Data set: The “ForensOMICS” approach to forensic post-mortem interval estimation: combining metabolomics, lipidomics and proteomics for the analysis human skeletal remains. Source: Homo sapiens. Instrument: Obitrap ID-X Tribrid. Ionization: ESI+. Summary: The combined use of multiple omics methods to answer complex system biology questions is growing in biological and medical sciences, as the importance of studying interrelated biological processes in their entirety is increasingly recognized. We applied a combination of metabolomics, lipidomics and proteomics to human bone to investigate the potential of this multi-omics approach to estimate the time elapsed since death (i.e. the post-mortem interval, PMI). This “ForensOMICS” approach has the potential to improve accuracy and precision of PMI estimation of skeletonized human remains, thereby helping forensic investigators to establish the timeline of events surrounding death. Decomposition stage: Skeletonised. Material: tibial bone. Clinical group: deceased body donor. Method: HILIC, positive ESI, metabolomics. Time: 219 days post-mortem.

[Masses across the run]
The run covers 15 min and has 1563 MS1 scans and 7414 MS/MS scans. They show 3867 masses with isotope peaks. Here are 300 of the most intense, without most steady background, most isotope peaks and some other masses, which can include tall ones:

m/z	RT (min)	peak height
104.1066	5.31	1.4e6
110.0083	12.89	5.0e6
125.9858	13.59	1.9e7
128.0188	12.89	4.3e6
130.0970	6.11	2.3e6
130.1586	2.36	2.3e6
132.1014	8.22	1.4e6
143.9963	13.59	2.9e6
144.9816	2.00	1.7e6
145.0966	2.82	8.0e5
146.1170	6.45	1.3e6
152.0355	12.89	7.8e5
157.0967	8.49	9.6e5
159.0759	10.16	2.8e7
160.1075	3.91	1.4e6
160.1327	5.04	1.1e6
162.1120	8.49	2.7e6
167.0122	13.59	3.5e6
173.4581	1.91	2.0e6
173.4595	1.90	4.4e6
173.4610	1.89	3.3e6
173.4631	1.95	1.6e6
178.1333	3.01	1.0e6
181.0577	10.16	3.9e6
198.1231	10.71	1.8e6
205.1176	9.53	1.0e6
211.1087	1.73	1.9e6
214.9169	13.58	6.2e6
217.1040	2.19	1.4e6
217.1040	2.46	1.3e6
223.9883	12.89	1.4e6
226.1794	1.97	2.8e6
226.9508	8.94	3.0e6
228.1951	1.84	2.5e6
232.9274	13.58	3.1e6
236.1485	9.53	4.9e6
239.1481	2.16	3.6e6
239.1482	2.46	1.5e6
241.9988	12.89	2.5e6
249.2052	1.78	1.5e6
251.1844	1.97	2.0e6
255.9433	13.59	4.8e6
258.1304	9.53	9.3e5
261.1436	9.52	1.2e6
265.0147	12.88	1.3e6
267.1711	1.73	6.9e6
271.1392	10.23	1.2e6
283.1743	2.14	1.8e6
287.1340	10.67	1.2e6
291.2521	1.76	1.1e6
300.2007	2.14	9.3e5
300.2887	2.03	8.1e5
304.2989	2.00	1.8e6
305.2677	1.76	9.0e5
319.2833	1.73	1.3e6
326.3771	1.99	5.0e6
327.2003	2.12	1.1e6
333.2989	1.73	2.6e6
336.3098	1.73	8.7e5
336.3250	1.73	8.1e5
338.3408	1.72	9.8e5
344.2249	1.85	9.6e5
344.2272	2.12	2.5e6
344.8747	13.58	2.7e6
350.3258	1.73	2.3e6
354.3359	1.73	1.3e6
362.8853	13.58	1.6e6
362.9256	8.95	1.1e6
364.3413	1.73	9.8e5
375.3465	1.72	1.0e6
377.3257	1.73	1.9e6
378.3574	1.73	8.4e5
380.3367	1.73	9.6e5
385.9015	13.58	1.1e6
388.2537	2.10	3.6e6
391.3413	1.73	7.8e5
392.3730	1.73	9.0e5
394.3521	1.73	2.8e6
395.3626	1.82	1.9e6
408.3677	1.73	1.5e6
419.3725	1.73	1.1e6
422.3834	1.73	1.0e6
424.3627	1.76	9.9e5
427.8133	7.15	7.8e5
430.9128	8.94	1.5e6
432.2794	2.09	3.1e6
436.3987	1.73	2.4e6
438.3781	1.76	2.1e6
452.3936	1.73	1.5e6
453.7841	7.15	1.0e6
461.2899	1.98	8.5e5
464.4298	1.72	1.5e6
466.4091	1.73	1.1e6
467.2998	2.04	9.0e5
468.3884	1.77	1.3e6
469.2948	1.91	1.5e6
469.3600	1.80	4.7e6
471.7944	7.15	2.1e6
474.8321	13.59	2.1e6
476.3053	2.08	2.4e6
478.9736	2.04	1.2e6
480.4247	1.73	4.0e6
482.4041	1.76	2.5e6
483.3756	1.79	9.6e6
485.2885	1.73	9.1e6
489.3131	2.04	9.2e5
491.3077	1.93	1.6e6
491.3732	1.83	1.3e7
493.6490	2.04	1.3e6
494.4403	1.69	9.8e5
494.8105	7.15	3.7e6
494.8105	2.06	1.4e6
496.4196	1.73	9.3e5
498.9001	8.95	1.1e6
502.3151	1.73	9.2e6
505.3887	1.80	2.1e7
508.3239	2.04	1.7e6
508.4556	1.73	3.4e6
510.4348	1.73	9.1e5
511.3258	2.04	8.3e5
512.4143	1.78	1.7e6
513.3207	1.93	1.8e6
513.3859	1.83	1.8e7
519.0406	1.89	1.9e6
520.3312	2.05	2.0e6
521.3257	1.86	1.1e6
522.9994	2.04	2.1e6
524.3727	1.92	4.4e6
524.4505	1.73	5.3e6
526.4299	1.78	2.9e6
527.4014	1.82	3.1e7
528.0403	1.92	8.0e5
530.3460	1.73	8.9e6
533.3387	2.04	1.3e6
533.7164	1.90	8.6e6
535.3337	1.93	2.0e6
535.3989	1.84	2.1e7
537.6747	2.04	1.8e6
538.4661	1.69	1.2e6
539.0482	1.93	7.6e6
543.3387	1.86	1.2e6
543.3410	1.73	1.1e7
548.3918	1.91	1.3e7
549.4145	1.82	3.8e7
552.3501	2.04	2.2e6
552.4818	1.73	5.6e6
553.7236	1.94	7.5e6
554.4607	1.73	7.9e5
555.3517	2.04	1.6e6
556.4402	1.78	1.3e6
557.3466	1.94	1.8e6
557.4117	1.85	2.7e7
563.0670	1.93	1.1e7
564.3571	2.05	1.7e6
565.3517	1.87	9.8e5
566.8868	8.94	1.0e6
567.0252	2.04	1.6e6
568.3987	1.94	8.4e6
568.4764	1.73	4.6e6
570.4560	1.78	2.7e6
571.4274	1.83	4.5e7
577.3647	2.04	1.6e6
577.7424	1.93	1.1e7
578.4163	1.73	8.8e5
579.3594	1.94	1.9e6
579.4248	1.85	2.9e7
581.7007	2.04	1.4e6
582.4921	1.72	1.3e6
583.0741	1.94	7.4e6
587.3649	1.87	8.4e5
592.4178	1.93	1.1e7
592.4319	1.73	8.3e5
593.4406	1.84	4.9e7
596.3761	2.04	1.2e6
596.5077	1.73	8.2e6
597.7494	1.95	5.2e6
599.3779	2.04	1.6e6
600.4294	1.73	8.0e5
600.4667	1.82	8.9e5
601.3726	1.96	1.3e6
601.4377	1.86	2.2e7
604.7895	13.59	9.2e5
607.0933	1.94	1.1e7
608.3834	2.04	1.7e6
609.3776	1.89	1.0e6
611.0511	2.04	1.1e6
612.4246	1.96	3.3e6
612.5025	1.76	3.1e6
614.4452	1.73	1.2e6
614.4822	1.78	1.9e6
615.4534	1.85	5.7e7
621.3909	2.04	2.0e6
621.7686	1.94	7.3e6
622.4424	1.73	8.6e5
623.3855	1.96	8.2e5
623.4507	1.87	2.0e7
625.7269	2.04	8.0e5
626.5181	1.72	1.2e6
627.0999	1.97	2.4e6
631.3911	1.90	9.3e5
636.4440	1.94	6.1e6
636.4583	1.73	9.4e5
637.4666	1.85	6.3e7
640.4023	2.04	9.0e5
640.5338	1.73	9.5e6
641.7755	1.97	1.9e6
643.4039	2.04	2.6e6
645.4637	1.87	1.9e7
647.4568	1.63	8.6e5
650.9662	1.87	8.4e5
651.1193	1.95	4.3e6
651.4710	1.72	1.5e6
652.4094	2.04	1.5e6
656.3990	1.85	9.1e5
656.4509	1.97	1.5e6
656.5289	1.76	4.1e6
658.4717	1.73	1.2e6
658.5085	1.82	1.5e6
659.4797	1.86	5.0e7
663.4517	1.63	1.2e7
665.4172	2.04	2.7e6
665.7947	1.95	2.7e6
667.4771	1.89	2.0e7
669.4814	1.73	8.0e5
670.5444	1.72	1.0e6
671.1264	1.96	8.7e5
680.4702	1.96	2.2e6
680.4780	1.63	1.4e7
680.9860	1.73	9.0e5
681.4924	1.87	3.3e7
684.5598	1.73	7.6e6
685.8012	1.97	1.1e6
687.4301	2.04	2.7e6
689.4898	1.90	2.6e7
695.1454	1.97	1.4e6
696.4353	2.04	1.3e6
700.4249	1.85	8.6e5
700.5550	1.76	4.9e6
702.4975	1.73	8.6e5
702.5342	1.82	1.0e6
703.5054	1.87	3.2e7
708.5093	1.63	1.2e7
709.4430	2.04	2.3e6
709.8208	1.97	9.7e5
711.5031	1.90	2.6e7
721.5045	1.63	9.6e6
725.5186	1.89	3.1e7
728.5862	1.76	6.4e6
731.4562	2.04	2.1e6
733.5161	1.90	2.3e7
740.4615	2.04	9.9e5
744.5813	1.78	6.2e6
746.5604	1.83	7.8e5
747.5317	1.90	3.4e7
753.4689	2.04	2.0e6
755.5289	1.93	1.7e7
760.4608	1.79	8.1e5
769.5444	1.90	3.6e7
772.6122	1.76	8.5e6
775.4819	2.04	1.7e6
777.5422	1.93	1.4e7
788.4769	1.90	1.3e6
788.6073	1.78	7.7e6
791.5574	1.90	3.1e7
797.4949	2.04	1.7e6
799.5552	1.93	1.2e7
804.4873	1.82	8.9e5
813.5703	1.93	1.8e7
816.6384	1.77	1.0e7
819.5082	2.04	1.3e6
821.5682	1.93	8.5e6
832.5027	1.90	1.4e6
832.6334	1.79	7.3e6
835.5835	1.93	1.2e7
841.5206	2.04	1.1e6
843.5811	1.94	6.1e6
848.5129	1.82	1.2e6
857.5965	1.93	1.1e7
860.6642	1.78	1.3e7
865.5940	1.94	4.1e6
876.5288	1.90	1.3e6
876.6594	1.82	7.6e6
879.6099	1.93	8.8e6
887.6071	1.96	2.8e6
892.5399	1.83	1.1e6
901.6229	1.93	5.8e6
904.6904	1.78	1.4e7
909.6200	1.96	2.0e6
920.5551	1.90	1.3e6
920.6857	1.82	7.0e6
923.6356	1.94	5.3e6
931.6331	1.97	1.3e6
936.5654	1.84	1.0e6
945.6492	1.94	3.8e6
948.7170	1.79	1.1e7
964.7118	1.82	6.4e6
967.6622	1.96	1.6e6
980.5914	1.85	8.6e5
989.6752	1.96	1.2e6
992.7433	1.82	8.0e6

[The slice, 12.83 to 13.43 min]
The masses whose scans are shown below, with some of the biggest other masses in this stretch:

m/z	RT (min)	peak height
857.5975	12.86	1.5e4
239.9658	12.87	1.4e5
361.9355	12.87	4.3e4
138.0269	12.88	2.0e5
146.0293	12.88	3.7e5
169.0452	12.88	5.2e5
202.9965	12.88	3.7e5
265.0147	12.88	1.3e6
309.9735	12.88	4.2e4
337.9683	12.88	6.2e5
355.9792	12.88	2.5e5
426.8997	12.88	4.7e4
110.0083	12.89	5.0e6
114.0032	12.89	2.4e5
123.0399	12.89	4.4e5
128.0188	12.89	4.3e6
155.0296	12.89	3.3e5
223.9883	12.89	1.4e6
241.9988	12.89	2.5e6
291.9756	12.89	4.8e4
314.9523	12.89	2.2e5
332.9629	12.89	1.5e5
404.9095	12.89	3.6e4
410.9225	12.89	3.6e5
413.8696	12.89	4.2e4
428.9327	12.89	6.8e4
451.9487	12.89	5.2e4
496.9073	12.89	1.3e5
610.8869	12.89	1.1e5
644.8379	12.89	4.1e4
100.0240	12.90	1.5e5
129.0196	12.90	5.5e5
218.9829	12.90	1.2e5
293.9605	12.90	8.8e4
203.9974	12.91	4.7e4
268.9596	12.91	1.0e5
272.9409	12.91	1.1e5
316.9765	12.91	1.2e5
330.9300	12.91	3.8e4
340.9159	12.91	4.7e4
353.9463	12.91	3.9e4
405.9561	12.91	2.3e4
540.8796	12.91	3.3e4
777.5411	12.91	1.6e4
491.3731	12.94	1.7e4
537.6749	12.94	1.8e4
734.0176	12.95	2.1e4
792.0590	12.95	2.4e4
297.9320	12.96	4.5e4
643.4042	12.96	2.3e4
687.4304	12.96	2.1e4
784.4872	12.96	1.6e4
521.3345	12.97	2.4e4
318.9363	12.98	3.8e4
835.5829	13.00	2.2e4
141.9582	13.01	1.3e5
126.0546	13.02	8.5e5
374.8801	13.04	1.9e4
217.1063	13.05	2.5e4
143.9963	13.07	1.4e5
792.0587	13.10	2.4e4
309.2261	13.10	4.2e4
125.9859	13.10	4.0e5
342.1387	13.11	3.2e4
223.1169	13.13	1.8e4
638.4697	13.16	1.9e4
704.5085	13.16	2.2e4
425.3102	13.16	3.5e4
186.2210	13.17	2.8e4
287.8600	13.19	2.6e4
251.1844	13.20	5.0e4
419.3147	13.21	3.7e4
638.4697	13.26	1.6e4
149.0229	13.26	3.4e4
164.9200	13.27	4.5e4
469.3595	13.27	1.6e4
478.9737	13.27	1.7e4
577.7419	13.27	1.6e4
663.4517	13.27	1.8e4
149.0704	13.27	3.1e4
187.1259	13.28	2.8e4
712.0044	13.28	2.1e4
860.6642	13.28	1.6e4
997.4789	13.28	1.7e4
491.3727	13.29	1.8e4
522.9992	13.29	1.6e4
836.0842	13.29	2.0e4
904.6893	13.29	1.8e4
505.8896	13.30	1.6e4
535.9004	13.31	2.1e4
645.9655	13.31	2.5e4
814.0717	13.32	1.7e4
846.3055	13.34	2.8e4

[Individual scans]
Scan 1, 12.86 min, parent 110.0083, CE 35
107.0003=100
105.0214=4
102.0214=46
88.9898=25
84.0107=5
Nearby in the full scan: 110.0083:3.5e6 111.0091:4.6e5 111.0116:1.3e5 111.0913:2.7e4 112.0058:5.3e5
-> Probably not a sample metabolite as such: magnesium adduct ion, MgC3H4NO2+. A better scan would help confirm this. Confidence 0.94.

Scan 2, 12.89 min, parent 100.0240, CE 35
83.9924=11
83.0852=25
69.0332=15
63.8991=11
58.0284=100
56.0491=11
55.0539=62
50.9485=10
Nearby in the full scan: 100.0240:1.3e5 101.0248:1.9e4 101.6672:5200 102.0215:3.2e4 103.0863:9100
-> No confident formula. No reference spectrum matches.

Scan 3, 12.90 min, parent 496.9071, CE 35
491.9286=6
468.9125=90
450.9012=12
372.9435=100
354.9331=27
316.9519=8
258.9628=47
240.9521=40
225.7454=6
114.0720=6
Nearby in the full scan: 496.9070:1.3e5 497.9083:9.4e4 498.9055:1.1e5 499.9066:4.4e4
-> Likely inorganic or metal-containing ion. Confidence 0.80.

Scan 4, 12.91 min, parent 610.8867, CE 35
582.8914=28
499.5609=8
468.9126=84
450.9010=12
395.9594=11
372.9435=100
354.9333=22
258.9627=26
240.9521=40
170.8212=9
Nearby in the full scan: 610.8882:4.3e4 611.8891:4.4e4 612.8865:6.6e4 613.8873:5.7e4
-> Likely inorganic or metal-containing ion. Confidence 0.80.

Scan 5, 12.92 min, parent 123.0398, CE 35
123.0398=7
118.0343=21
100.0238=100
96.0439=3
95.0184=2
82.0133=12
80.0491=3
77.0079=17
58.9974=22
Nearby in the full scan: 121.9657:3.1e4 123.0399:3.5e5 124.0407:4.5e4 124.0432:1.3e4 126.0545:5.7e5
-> Probably not a sample metabolite as such: magnesium adduct ion, MgC4H7N2O+. A better scan would help confirm this. Confidence 0.90.

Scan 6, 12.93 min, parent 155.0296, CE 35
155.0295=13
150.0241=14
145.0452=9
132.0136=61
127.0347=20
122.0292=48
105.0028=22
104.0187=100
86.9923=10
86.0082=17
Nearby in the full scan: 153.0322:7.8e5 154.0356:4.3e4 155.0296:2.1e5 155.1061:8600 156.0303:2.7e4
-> Probably not a sample metabolite as such: magnesium adduct ion, MgC4H7N2O3+. Confidence 0.73.

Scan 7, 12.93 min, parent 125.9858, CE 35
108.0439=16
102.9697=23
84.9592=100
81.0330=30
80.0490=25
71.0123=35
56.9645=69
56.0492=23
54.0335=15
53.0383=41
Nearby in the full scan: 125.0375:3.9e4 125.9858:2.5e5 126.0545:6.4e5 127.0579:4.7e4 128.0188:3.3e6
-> No confident formula. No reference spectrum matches. The spectrum may be mixed.

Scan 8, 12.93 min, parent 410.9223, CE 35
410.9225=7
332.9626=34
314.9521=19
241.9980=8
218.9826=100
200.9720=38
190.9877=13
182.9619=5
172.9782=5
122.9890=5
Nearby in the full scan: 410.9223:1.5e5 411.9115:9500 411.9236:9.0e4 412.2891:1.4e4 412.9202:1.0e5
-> Likely inorganic or metal-containing ion. Confidence 0.80.

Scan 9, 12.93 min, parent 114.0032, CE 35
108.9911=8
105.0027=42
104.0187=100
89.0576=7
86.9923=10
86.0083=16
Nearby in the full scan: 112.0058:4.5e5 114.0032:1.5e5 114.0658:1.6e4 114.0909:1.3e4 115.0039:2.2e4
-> Probably not a sample metabolite as such: magnesium adduct ion, MgC2H4NO3+. Confidence 0.91.

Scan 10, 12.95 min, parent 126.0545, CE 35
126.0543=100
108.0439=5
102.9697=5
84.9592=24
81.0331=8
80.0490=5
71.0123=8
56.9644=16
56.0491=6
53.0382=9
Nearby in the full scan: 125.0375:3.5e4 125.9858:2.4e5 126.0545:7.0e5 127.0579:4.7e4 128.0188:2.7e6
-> Ion C6H8NO2+, likely [M+H]+ of C6H7NO2; structure open. Confidence 0.80.
Peaks: 53.0382: C4H5+ (C2H3NO2 lost); 56.0491: C3H6N+ (C3H2O2 lost); 71.0123: C3H3O2+ (C3H5N lost); 80.0490: C5H6N+ (CH2O2 lost); 81.0331: C5H5O+ (CH3NO lost); 108.0439: C6H6NO+ (H2O lost); 126.0543: C6H8NO2+ (precursor)
Candidates for C6H7NO2 [M+H]+, with the chance of each: 7-methyl-4H-1,4-oxazepin-5-one, CC1=CC(=O)NC=CO1, p=9%; 2-methyl-4H-1,4-oxazepin-5-one, CC1=CNC(=O)C=CO1, p=6%; Cc1occc(=O)c1N (in silico), p=4%; 2-methyl-1,4-oxazepin-6-ol, CC1=CN=CC(O)=CO1, p=3%; Cc1c(N)occc1=O (in silico), p=3%; other, p=75%

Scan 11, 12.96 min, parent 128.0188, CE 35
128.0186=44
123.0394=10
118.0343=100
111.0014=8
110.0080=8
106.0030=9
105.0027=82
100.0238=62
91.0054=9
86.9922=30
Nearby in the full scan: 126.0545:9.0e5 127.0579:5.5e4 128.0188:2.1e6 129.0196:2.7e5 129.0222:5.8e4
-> Probably not a sample metabolite as such: magnesium adduct ion, MgC3H6NO3+. Confidence 0.73.

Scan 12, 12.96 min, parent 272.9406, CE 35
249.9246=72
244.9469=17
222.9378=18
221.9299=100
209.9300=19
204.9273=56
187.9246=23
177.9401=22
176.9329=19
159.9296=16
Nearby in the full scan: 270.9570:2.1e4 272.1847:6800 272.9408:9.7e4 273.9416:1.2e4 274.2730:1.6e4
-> Likely inorganic or metal-containing ion. Confidence 0.80.

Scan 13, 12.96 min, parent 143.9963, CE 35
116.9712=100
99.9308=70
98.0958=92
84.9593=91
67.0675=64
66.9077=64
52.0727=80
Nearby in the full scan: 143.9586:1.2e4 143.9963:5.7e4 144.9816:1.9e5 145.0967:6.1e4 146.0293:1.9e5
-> Likely inorganic or metal-containing ion. A better scan would help confirm this. Confidence 0.75.

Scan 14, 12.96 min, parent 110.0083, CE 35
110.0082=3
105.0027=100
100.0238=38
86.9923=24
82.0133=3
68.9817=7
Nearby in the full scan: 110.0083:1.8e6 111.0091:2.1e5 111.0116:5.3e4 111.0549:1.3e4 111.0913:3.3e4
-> Probably not a sample metabolite as such: magnesium adduct ion, MgC3H4NO2+. Confidence 0.97.

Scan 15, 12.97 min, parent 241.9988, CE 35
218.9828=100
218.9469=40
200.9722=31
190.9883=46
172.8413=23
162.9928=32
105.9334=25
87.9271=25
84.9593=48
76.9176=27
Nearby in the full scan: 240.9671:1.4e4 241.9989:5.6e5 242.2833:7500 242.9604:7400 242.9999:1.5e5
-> Likely inorganic or metal-containing ion. Confidence 0.65.

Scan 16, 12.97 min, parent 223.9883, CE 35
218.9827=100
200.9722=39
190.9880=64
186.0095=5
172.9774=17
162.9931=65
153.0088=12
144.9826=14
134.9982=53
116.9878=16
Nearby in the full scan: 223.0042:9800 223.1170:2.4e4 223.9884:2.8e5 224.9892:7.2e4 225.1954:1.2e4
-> Likely inorganic or metal-containing ion. A better scan would help confirm this. Confidence 0.78.

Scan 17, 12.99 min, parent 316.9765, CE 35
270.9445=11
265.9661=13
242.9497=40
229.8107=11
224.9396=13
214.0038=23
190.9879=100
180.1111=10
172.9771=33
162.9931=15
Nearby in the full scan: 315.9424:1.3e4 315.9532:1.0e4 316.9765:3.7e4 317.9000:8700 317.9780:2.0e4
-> Likely inorganic or metal-containing ion. Confidence 0.80.

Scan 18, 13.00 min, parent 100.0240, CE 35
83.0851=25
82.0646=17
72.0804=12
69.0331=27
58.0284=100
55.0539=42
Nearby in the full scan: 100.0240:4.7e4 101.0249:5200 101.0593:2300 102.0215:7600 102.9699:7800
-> No confident formula. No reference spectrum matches.

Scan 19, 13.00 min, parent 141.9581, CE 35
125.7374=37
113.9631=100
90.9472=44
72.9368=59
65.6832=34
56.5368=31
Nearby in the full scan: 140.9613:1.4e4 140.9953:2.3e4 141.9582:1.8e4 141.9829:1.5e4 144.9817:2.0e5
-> Likely inorganic or metal-containing ion. A better scan would help confirm this. Confidence 0.78. The spectrum may be mixed.

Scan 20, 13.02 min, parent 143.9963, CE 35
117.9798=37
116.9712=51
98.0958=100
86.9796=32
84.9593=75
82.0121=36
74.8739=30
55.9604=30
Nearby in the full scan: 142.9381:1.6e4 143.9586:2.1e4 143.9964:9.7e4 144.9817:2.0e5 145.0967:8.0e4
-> Likely inorganic or metal-containing ion. Confidence 0.65.

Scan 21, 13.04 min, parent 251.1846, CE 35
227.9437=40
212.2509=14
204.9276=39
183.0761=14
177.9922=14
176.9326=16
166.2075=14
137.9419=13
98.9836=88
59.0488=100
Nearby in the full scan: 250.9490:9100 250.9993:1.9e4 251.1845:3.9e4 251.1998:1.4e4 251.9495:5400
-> Ion formula C12H27O5+; adduct and structure open. A better scan would help confirm this. Some main peaks are unassigned, so the spectrum may be mixed. The spectrum may be mixed.

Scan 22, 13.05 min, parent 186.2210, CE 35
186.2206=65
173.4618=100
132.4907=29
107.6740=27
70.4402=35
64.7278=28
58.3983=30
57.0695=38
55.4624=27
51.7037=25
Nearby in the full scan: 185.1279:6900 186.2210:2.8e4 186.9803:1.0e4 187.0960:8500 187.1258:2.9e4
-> Ion formula C12H28N+; adduct and structure open. A better scan would help confirm this. Some main peaks are unassigned, so the spectrum may be mixed.

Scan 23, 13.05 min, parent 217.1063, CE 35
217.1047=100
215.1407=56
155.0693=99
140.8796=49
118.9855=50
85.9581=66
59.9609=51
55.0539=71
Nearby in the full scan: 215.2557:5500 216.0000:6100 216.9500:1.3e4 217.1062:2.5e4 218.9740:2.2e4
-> Ion formula probably C10H17O5+. A better scan would help confirm this.

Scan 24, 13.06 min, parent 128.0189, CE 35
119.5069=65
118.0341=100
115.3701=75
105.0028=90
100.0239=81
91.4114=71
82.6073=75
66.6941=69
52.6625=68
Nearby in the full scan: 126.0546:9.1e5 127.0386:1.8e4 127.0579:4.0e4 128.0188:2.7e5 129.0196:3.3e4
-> Probably not a sample metabolite as such: magnesium adduct ion, MgC3H6NO3+. A better scan would help confirm this. Confidence 0.78.

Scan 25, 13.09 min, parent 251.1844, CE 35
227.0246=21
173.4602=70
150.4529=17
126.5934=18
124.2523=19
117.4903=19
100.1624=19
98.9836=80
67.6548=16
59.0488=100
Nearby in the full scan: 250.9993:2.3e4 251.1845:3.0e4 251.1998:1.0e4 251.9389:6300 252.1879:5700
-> Ion formula C12H27O5+; adduct and structure open. A better scan would help confirm this. Some main peaks are unassigned, so the spectrum may be mixed. The spectrum may be mixed.

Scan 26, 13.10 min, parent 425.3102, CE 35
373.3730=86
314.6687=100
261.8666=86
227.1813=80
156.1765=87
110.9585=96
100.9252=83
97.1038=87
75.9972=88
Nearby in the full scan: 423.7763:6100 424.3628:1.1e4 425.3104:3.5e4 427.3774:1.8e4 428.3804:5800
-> Ion formula probably C21H45O8+. A better scan would help confirm this. Some main peaks are unassigned, so the spectrum may be mixed.

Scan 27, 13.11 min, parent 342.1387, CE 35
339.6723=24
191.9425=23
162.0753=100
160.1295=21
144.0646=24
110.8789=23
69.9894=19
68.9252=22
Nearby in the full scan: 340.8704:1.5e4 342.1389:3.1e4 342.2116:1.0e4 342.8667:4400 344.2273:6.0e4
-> Ion formula probably C12H24NO10+. Some main peaks are unassigned, so the spectrum may be mixed.

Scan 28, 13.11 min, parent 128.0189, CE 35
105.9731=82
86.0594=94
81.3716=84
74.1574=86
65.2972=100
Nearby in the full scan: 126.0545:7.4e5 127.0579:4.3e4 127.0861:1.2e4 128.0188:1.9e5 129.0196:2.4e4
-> Probably not a sample metabolite as such: magnesium adduct ion, MgC3H6NO3+. A better scan would help confirm this. Confidence 0.78.

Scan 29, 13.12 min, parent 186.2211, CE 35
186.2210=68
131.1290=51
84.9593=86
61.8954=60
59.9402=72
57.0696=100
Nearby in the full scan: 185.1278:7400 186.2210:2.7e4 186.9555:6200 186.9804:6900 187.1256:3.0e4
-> Ion formula C12H28N+; adduct and structure open. Some main peaks are unassigned, so the spectrum may be mixed.

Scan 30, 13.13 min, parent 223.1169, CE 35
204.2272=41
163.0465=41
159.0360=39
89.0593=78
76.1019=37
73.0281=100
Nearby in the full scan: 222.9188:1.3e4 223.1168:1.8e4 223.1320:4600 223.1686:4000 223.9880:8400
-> Ion formula probably C9H19O6+. Confidence 0.71. The spectrum may be mixed.
Peaks: 73.0281: C3H5O2+; 89.0593: C4H9O2+

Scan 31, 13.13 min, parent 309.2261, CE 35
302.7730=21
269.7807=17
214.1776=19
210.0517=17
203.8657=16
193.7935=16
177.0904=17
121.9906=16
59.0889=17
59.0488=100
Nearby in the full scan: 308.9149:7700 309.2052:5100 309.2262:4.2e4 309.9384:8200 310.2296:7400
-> Ion formula probably C15H33O6+. A better scan would help confirm this. Some main peaks are unassigned, so the spectrum may be mixed.

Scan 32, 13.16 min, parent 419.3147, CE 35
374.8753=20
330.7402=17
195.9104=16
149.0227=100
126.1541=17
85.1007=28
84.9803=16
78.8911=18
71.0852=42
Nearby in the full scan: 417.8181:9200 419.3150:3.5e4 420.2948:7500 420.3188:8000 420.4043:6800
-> Ion C26H43O4+, likely [M+H]+ of C26H42O4; structure open. Confidence 0.73. Likely class: Benzene and substituted derivatives. A better scan would help confirm this.
Peaks: 71.0852: C5H11+; 85.1007: C6H13+; 149.0227: C8H5O3+
Candidates for C26H42O4 [M+H]+, with the chance of each: Maxacalcitol, C=C1C(=CC=C2CCCC3(C)C2CCC3C(C)OCCC(C)(C)O)CC(O)CC1O, p=43%; Diisononyl phthalate, CC(C)CCCCCCOC(=O)c1ccccc1C(=O)OCCCCCCC(C)C, p=6%; other, p=51%

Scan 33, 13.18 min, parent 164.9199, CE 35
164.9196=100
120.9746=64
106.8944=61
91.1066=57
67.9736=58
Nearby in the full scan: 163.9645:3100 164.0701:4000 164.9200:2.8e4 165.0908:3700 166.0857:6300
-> Likely inorganic or metal-containing ion. Confidence 0.65.

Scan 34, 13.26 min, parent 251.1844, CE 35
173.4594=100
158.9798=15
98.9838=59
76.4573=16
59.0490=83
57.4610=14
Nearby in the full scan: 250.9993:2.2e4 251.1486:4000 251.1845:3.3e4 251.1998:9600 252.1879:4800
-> Ion formula probably C12H27O5+. Some main peaks are unassigned, so the spectrum may be mixed. The spectrum may be mixed.

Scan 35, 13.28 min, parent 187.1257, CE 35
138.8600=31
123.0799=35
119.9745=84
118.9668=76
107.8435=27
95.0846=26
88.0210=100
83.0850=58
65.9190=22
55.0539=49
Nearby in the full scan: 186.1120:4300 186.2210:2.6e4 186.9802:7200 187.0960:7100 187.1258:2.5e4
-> Ion formula C9H19N2S+; adduct and structure open. A better scan would help confirm this. Some main peaks are unassigned, so the spectrum may be mixed.

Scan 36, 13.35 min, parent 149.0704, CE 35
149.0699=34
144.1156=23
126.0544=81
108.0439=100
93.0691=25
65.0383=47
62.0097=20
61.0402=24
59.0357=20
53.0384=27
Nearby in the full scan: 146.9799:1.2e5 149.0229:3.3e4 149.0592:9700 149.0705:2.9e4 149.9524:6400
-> Ion formula probably C8H9N2O+. Confidence 0.73. The spectrum may be mixed.
Peaks: 53.0384: C4H5+ (C4H4N2O lost); 65.0383: C5H5+ (C3H4N2O lost); 93.0691: C7H9+ (CN2O lost); 108.0439: C6H6NO+ (C2H3N lost); 149.0699: C8H9N2O+ (precursor)

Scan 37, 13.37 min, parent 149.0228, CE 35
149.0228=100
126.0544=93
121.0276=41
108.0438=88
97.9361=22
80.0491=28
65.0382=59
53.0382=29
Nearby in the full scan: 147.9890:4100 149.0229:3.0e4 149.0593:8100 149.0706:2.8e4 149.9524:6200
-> Ion formula C8H5O3+; adduct and structure open. The spectrum may be mixed.

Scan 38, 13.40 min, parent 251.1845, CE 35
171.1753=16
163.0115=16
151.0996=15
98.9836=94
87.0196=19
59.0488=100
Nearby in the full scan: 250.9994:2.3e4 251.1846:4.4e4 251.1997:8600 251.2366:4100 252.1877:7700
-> Ion formula C12H27O5+; adduct and structure open. A better scan would help confirm this. Some main peaks are unassigned, so the spectrum may be mixed.

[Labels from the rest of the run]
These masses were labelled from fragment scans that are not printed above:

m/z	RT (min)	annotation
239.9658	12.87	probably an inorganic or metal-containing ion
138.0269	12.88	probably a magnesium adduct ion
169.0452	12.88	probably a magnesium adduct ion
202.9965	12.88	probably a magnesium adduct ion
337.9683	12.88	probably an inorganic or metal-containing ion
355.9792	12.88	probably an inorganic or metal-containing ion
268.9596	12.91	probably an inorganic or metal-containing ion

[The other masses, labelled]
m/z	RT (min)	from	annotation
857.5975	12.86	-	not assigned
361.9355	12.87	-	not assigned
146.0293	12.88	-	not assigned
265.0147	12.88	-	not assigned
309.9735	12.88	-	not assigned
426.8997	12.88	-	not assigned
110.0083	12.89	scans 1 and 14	probably a magnesium adduct ion
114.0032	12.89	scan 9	probably a magnesium adduct ion
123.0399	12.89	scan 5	probably a magnesium adduct ion
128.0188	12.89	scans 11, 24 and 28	probably a magnesium adduct ion
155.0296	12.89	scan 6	probably a magnesium adduct ion
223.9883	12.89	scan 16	probably an inorganic or metal-containing ion
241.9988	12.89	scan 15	probably an inorganic or metal-containing ion
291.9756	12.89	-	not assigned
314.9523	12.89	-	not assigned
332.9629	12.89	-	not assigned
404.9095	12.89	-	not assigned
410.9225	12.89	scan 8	probably an inorganic or metal-containing ion
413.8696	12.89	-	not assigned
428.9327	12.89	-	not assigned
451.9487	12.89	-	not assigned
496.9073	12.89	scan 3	probably an inorganic or metal-containing ion
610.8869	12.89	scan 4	probably an inorganic or metal-containing ion
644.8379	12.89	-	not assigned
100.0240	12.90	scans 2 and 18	not assigned
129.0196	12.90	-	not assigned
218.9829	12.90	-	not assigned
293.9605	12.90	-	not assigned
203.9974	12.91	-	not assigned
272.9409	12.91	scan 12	probably an inorganic or metal-containing ion
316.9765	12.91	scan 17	probably an inorganic or metal-containing ion
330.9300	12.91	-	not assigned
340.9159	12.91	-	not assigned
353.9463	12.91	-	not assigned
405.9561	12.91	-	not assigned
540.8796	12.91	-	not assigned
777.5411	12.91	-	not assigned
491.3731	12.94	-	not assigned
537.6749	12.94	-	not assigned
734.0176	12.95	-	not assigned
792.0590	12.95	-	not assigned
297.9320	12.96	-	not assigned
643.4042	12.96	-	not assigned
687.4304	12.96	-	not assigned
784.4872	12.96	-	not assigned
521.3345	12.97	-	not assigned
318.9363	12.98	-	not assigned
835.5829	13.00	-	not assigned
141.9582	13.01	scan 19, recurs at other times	probably an inorganic or metal-containing ion (perhaps background, or a peak's tail)
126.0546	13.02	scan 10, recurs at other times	probably C6H7NO2 [M+H]+ (perhaps background, or a peak's tail)
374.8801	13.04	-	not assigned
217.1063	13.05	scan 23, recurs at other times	tentatively C10H17O5+ (perhaps background, or a peak's tail)
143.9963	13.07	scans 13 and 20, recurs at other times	probably an inorganic or metal-containing ion (perhaps background, or a peak's tail)
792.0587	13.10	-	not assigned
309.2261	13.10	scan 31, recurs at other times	tentatively C15H33O6+ (the spectrum may be mixed) (perhaps background, or a peak's tail)
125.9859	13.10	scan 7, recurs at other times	not assigned (perhaps background, or a peak's tail)
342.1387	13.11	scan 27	tentatively C12H24NO10+ (the spectrum may be mixed)
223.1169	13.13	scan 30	tentatively C9H19O6+ (the spectrum may be mixed)
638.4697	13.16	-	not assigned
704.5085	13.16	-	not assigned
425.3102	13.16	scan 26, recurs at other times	tentatively C21H45O8+ (the spectrum may be mixed) (perhaps background, or a peak's tail)
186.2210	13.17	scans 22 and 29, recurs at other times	probably C12H28N+ (the spectrum may be mixed) (perhaps background, or a peak's tail)
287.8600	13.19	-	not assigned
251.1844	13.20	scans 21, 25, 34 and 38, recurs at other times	probably C12H27O5+ (the spectrum may be mixed) (perhaps background, or a peak's tail)
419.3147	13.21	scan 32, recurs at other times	probably C26H42O4 [M+H]+ (perhaps background, or a peak's tail)
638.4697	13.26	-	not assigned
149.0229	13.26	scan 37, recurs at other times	probably C8H5O3+ (the spectrum may be mixed) (perhaps background, or a peak's tail)
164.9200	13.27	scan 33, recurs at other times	probably an inorganic or metal-containing ion (perhaps background, or a peak's tail)
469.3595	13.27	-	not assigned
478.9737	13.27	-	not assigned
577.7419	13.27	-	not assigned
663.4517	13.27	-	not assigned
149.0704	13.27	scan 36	tentatively C8H9N2O+ (the spectrum may be mixed)
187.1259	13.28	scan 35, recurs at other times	probably C9H19N2S+ (the spectrum may be mixed) (perhaps background, or a peak's tail)
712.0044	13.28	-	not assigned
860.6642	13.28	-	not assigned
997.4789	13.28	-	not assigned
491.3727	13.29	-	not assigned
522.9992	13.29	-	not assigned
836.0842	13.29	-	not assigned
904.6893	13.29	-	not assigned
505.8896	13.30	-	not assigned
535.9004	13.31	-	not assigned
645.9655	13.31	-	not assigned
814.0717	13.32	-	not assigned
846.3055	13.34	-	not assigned